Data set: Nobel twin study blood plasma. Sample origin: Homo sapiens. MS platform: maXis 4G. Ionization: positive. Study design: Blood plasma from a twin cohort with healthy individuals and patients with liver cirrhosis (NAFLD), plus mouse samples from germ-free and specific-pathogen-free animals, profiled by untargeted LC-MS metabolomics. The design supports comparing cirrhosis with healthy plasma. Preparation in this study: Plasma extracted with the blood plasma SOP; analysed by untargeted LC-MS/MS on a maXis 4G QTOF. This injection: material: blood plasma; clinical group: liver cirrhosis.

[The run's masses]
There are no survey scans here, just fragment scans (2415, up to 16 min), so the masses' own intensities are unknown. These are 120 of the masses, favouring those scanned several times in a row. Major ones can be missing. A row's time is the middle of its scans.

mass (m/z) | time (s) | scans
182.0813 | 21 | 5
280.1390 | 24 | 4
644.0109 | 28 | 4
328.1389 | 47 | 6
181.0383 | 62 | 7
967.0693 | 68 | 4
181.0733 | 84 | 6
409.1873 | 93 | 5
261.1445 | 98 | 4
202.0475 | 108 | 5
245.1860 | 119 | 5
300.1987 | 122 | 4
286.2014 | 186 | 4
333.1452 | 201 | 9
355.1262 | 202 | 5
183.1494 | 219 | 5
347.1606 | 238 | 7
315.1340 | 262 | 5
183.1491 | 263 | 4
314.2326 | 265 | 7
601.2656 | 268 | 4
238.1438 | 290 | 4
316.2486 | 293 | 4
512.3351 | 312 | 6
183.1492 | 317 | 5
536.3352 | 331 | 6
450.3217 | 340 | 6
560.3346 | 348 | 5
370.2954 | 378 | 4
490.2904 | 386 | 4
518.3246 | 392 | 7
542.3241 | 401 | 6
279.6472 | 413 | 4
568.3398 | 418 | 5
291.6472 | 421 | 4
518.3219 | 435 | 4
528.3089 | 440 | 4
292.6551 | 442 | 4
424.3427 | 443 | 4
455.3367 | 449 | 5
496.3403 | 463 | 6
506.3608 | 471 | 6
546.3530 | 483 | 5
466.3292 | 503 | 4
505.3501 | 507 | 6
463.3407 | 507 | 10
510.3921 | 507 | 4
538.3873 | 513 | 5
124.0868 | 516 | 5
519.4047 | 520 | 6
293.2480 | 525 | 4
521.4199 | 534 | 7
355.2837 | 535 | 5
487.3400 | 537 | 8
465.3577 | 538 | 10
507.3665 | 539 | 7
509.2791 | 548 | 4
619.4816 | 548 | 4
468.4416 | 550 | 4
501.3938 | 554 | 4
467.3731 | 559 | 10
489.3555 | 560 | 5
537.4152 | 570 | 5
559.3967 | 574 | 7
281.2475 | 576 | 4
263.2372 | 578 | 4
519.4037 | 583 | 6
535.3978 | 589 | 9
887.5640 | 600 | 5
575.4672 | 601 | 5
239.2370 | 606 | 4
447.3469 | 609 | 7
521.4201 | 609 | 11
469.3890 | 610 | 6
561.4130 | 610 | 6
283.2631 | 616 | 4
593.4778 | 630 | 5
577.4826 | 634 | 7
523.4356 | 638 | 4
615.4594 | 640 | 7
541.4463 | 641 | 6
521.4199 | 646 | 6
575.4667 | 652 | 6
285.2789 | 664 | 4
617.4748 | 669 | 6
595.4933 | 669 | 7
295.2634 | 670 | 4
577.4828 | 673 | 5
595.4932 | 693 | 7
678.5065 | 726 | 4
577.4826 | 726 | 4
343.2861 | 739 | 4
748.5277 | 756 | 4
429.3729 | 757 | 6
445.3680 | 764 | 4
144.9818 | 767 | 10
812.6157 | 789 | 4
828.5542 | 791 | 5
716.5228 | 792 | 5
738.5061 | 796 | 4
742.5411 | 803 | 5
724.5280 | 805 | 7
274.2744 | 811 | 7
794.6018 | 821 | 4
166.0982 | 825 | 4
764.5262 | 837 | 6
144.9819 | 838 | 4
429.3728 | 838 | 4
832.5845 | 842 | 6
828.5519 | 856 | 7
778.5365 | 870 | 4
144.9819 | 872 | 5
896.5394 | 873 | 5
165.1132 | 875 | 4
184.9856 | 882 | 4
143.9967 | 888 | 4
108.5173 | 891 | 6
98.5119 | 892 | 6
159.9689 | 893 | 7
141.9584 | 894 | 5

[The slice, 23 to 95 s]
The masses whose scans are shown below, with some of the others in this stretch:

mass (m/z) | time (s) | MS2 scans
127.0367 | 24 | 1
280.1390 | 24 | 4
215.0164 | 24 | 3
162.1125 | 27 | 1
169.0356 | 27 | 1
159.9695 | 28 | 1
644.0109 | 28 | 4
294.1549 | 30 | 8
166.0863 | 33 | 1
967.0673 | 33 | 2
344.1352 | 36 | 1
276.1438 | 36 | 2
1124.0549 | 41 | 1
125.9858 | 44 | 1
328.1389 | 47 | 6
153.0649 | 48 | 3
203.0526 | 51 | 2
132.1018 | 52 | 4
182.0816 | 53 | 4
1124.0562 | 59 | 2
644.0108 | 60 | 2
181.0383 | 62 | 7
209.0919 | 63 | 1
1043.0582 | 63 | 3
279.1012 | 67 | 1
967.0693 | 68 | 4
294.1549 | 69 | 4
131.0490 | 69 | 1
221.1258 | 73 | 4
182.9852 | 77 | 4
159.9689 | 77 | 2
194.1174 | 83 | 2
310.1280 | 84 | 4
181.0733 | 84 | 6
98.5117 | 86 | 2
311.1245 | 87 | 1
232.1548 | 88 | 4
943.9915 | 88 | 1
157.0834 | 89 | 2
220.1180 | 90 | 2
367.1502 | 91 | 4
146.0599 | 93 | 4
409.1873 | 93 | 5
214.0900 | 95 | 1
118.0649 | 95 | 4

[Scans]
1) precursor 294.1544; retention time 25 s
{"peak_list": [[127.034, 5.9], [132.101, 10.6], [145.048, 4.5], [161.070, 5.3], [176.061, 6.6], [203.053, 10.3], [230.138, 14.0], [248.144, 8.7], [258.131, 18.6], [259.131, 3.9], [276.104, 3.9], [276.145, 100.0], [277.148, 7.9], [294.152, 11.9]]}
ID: Likely formula C12H23NO7 ([M+H]+, ion C12H24NO7+). Confidence 0.91.
Annotated peaks:
- 132.101 = C6H14NO2+ (loss of C6H10O5)
- 230.138 = C11H20NO4+ (loss of CH2O2 + H2O)
- 276.145 = C12H22NO6+ (loss of H2O)
- 294.152 = precursor

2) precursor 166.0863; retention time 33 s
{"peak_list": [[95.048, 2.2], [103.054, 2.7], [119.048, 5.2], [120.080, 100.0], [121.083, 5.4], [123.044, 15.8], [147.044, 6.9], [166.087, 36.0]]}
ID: Composition C9H12NO2+; not identified further. Confidence 1.00. Class: Carboxylic acids and derivatives.
Annotated peaks:
- 120.080 = C8H10N+ (loss of CH2O2)
- 123.044 = C7H7O2+ (loss of C2H5N)
- 166.087 = precursor

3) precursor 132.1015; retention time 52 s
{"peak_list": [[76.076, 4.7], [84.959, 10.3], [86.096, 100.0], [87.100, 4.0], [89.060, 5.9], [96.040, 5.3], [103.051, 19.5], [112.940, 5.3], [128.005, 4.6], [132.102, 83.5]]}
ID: [M+H]+ of C6H13NO2; a weak lead is Leucine, CC(C)CC(N)C(=O)O or something close to it. Confidence 0.59. Class: Carboxylic acids and derivatives.
Annotated peaks:
- 76.076 = C3H10NO+ (loss of C3H4O)
- 86.096 = C5H12N+ (loss of CH2O2)
- 89.060 = C4H9O2+ (loss of C2H5N)
- 132.102 = precursor

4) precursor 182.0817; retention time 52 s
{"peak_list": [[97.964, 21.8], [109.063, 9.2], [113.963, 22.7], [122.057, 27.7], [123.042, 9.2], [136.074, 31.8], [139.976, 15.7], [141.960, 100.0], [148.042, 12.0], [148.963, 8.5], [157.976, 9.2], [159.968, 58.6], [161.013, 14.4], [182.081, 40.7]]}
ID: Tentative composition C9H12NO3+. A better scan would help confirm this. Some main peaks are unassigned, so the spectrum may be mixed.

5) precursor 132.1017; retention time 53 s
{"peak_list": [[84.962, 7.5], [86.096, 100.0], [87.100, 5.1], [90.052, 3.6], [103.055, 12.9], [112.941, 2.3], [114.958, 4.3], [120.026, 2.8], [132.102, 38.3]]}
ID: [M+H]+ of C6H13NO2; a weak lead is Leucine, CC(C)CC(N)C(=O)O or something close to it. A better scan would help confirm this. Confidence 0.56.
Annotated peaks:
- 86.096 = C5H12N+ (loss of CH2O2)
- 132.102 = precursor

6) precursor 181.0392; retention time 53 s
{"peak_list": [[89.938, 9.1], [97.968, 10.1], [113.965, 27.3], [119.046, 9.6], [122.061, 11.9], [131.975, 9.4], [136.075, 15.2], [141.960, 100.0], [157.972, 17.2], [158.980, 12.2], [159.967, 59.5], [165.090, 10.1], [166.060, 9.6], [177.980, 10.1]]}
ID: Likely inorganic or metal-containing ion. Confidence 0.65.

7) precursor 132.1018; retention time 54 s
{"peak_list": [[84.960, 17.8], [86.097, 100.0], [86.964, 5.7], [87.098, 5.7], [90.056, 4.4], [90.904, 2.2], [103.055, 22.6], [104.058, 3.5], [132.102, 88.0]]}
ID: [M+H]+ of C6H13NO2; a weak lead is Leucine, CC(C)CC(N)C(=O)O or something close to it. Confidence 0.60.
Annotated peaks:
- 86.097 = C5H12N+ (loss of CH2O2)
- 90.056 = C3H8NO2+ (loss of C3H6)
- 132.102 = precursor

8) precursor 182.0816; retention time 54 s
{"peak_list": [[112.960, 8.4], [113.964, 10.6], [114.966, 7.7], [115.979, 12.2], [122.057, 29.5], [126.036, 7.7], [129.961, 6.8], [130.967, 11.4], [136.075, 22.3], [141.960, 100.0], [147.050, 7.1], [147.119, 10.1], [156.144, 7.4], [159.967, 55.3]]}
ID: Tentative composition C9H12NO3+. A better scan would help confirm this. Some main peaks are unassigned, so the spectrum may be mixed.

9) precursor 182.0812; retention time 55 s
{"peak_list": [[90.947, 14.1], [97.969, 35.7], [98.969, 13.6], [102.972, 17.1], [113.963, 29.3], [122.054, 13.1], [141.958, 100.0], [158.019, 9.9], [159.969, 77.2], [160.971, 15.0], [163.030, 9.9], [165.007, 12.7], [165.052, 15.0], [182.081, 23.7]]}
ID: Tentative composition C9H12NO3+. Some main peaks are unassigned, so the spectrum may be mixed.

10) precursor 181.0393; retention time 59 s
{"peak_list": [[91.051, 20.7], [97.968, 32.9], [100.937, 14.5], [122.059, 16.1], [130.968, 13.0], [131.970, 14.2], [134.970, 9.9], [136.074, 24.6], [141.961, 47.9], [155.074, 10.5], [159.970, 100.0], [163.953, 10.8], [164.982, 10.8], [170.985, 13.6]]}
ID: Likely inorganic or metal-containing ion. Confidence 0.65.

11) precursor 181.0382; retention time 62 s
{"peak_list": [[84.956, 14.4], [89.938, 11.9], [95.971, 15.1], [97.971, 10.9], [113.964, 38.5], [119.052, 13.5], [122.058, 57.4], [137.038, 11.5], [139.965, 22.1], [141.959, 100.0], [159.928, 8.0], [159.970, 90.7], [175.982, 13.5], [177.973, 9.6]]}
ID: Likely inorganic or metal-containing ion. Confidence 0.80.

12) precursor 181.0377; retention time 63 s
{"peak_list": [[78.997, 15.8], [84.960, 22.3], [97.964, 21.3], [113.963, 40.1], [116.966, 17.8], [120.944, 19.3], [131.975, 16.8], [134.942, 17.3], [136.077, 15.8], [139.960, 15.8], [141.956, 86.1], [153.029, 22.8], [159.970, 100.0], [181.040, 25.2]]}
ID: Likely inorganic or metal-containing ion. Confidence 0.65.

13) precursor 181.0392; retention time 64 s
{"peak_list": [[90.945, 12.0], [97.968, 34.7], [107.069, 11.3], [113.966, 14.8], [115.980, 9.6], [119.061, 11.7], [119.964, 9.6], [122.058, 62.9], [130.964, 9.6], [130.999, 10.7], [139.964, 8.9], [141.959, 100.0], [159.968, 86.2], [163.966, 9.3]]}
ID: Likely inorganic or metal-containing ion. Confidence 0.80.

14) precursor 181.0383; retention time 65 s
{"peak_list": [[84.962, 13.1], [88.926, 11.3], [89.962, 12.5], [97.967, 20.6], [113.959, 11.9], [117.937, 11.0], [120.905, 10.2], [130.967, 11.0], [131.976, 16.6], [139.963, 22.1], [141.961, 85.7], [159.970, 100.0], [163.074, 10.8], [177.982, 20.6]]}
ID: Likely inorganic or metal-containing ion. Confidence 0.80.

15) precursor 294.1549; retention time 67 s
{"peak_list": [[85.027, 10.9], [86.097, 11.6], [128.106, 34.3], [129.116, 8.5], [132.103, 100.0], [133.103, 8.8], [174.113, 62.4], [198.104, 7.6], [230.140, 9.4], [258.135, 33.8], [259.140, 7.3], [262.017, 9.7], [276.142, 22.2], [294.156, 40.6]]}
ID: Composition C12H24NO7+; not identified further. A better scan would help confirm this. Confidence 0.97.
Annotated peaks:
- 86.097 = C5H12N+
- 132.103 = C6H14NO2+ (loss of C6H10O5)
- 174.113 = C8H16NO3+ (loss of C4H8O4)
- 294.156 = precursor

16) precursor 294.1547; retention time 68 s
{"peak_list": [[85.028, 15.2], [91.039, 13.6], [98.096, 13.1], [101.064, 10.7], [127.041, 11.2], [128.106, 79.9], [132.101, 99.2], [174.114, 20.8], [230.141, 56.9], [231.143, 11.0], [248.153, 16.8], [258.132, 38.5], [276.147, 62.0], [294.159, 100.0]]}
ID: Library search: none. No confident formula. Fragments with one fitting formula: 91.039 C3H7O3+, 85.028 C4H5O2+.

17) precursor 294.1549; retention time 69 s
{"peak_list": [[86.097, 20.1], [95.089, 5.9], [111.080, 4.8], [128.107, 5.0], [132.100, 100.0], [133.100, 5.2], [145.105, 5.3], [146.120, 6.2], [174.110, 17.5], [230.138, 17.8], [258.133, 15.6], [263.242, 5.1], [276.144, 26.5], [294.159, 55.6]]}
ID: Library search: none. No confident formula. Mass differences fit H2O to 276.144, 2 H2O to 258.133, CH2O2 + H2O to 230.138. Fragments with one fitting formula: 86.097 C5H12N+. Often a marker: 86.097 (leucine or isoleucine immonium); isomers are possible.

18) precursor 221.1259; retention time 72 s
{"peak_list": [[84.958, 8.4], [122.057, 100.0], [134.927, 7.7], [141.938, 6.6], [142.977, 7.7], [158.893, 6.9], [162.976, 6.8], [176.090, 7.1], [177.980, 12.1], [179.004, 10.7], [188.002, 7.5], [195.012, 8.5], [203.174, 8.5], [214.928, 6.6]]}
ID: Tentative composition C10H18N2NaO2+. The call may need more than this one scan. Confidence 0.83.
Annotated peaks:
- 122.057 = C5H9NNaO+ (loss of C5H9NO)

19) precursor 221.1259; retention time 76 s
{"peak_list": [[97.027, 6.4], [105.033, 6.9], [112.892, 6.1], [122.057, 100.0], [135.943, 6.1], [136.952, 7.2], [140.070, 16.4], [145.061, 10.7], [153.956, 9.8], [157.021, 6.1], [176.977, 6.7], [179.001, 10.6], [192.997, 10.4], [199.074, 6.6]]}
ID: Tentative composition C10H18N2NaO2+. Confidence 0.57.
Annotated peaks:
- 97.027 = C5H5O2+ (loss of C5H13N2Na)
- 105.033 = C7H5O+
- 122.057 = C5H9NNaO+ (loss of C5H9NO)
- 140.070 = C7H10NO2+ (loss of C3H8NNa)
- 145.061 = C8H10NaO+ (loss of C2H8N2O)

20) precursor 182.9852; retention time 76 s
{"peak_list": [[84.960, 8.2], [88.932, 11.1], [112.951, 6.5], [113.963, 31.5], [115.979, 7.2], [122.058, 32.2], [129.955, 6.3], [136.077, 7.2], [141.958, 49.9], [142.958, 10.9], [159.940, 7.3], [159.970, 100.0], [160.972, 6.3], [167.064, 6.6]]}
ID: Likely inorganic or metal-containing ion. Confidence 0.65.

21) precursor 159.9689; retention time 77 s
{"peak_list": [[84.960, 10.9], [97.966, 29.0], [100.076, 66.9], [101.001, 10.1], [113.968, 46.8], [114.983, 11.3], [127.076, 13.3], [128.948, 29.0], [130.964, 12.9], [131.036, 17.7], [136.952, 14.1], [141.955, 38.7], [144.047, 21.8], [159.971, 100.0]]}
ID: Likely inorganic or metal-containing ion. Confidence 0.65.

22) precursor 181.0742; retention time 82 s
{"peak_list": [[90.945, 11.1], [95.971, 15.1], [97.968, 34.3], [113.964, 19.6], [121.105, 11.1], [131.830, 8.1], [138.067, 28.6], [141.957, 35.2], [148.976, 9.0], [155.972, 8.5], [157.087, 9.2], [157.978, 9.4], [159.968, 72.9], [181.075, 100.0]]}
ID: Likely inorganic or metal-containing ion. A better scan would help confirm this. Confidence 0.78.

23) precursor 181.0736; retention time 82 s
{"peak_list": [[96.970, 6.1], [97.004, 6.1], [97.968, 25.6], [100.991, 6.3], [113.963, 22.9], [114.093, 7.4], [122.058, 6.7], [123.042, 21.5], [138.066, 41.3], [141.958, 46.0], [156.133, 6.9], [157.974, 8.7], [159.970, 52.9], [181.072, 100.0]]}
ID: Likely inorganic or metal-containing ion. A better scan would help confirm this. Confidence 0.78.

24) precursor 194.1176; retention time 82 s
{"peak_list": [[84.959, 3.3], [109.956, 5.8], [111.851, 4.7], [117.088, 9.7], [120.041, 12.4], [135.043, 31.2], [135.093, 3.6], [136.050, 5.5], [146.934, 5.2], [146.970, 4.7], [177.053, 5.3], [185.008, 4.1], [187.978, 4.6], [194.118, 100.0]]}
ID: Tentative composition C11H16NO2+.

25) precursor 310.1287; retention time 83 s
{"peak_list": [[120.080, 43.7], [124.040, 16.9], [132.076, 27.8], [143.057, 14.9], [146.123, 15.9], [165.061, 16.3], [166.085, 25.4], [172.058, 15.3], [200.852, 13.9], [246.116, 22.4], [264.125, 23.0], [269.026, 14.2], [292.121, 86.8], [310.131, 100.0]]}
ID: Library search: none. No confident formula. Fragments with one fitting formula: 124.040 C6H6NO2+, 120.080 C8H10N+. Often a marker: 120.080 (phenylalanine immonium); isomers are possible.

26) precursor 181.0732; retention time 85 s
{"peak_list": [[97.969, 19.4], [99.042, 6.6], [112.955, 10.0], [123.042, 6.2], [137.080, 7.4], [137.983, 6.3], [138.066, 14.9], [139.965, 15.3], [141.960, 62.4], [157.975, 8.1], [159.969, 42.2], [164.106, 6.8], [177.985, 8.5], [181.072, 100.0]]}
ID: Likely inorganic or metal-containing ion. Confidence 0.80.

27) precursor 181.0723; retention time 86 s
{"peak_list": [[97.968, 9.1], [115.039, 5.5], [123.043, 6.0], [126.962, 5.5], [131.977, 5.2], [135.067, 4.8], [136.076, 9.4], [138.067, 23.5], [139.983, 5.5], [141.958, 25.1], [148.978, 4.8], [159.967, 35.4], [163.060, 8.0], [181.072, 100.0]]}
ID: Tentative composition C7H9N4O2+.

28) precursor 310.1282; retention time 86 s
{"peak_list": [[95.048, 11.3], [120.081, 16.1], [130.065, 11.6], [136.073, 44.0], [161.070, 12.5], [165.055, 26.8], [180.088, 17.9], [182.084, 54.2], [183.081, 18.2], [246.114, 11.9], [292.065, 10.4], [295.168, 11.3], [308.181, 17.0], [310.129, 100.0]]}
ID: Tentative composition C15H20NO6+.

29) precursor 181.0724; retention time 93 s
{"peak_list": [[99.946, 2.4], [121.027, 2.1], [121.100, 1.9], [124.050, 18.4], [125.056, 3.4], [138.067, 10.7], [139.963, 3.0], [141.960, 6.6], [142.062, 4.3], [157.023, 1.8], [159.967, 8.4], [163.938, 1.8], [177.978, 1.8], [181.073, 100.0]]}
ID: Composition C7H9N4O2+; not identified further. A better scan would help confirm this.

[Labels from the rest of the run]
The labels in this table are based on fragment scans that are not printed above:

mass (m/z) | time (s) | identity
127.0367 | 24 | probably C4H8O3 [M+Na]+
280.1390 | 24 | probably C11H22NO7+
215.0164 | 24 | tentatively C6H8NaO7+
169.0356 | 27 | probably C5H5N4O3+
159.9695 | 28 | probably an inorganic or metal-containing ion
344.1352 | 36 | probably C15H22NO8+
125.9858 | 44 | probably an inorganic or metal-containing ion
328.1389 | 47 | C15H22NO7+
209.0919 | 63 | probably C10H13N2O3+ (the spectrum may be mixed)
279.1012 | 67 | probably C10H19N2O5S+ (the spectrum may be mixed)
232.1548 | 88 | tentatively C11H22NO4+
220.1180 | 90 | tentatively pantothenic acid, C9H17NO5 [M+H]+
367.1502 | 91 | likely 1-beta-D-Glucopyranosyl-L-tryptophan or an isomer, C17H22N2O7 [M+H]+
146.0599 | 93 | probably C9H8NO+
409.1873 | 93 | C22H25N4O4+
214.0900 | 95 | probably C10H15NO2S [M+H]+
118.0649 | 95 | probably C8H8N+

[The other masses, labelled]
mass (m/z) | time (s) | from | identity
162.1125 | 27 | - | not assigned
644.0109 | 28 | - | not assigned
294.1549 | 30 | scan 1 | probably C12H23NO7 [M+H]+
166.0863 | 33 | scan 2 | C9H12NO2+
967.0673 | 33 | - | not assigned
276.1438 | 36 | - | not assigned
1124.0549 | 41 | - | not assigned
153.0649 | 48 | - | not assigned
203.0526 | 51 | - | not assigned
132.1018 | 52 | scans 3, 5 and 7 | tentatively Leucine or an isomer, C6H13NO2 [M+H]+
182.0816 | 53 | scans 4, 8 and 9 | tentatively C9H12NO3+ (the spectrum may be mixed)
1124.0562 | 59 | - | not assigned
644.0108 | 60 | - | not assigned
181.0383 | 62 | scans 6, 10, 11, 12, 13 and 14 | probably an inorganic or metal-containing ion
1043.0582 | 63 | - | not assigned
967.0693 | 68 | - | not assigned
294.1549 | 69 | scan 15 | probably C12H24NO7+
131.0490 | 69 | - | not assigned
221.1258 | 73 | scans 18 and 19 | tentatively C10H18N2NaO2+
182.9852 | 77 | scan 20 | probably an inorganic or metal-containing ion
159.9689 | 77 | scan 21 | probably an inorganic or metal-containing ion
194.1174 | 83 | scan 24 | tentatively C11H16NO2+
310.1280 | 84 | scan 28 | tentatively C15H20NO6+
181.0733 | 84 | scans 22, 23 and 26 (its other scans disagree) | probably an inorganic or metal-containing ion
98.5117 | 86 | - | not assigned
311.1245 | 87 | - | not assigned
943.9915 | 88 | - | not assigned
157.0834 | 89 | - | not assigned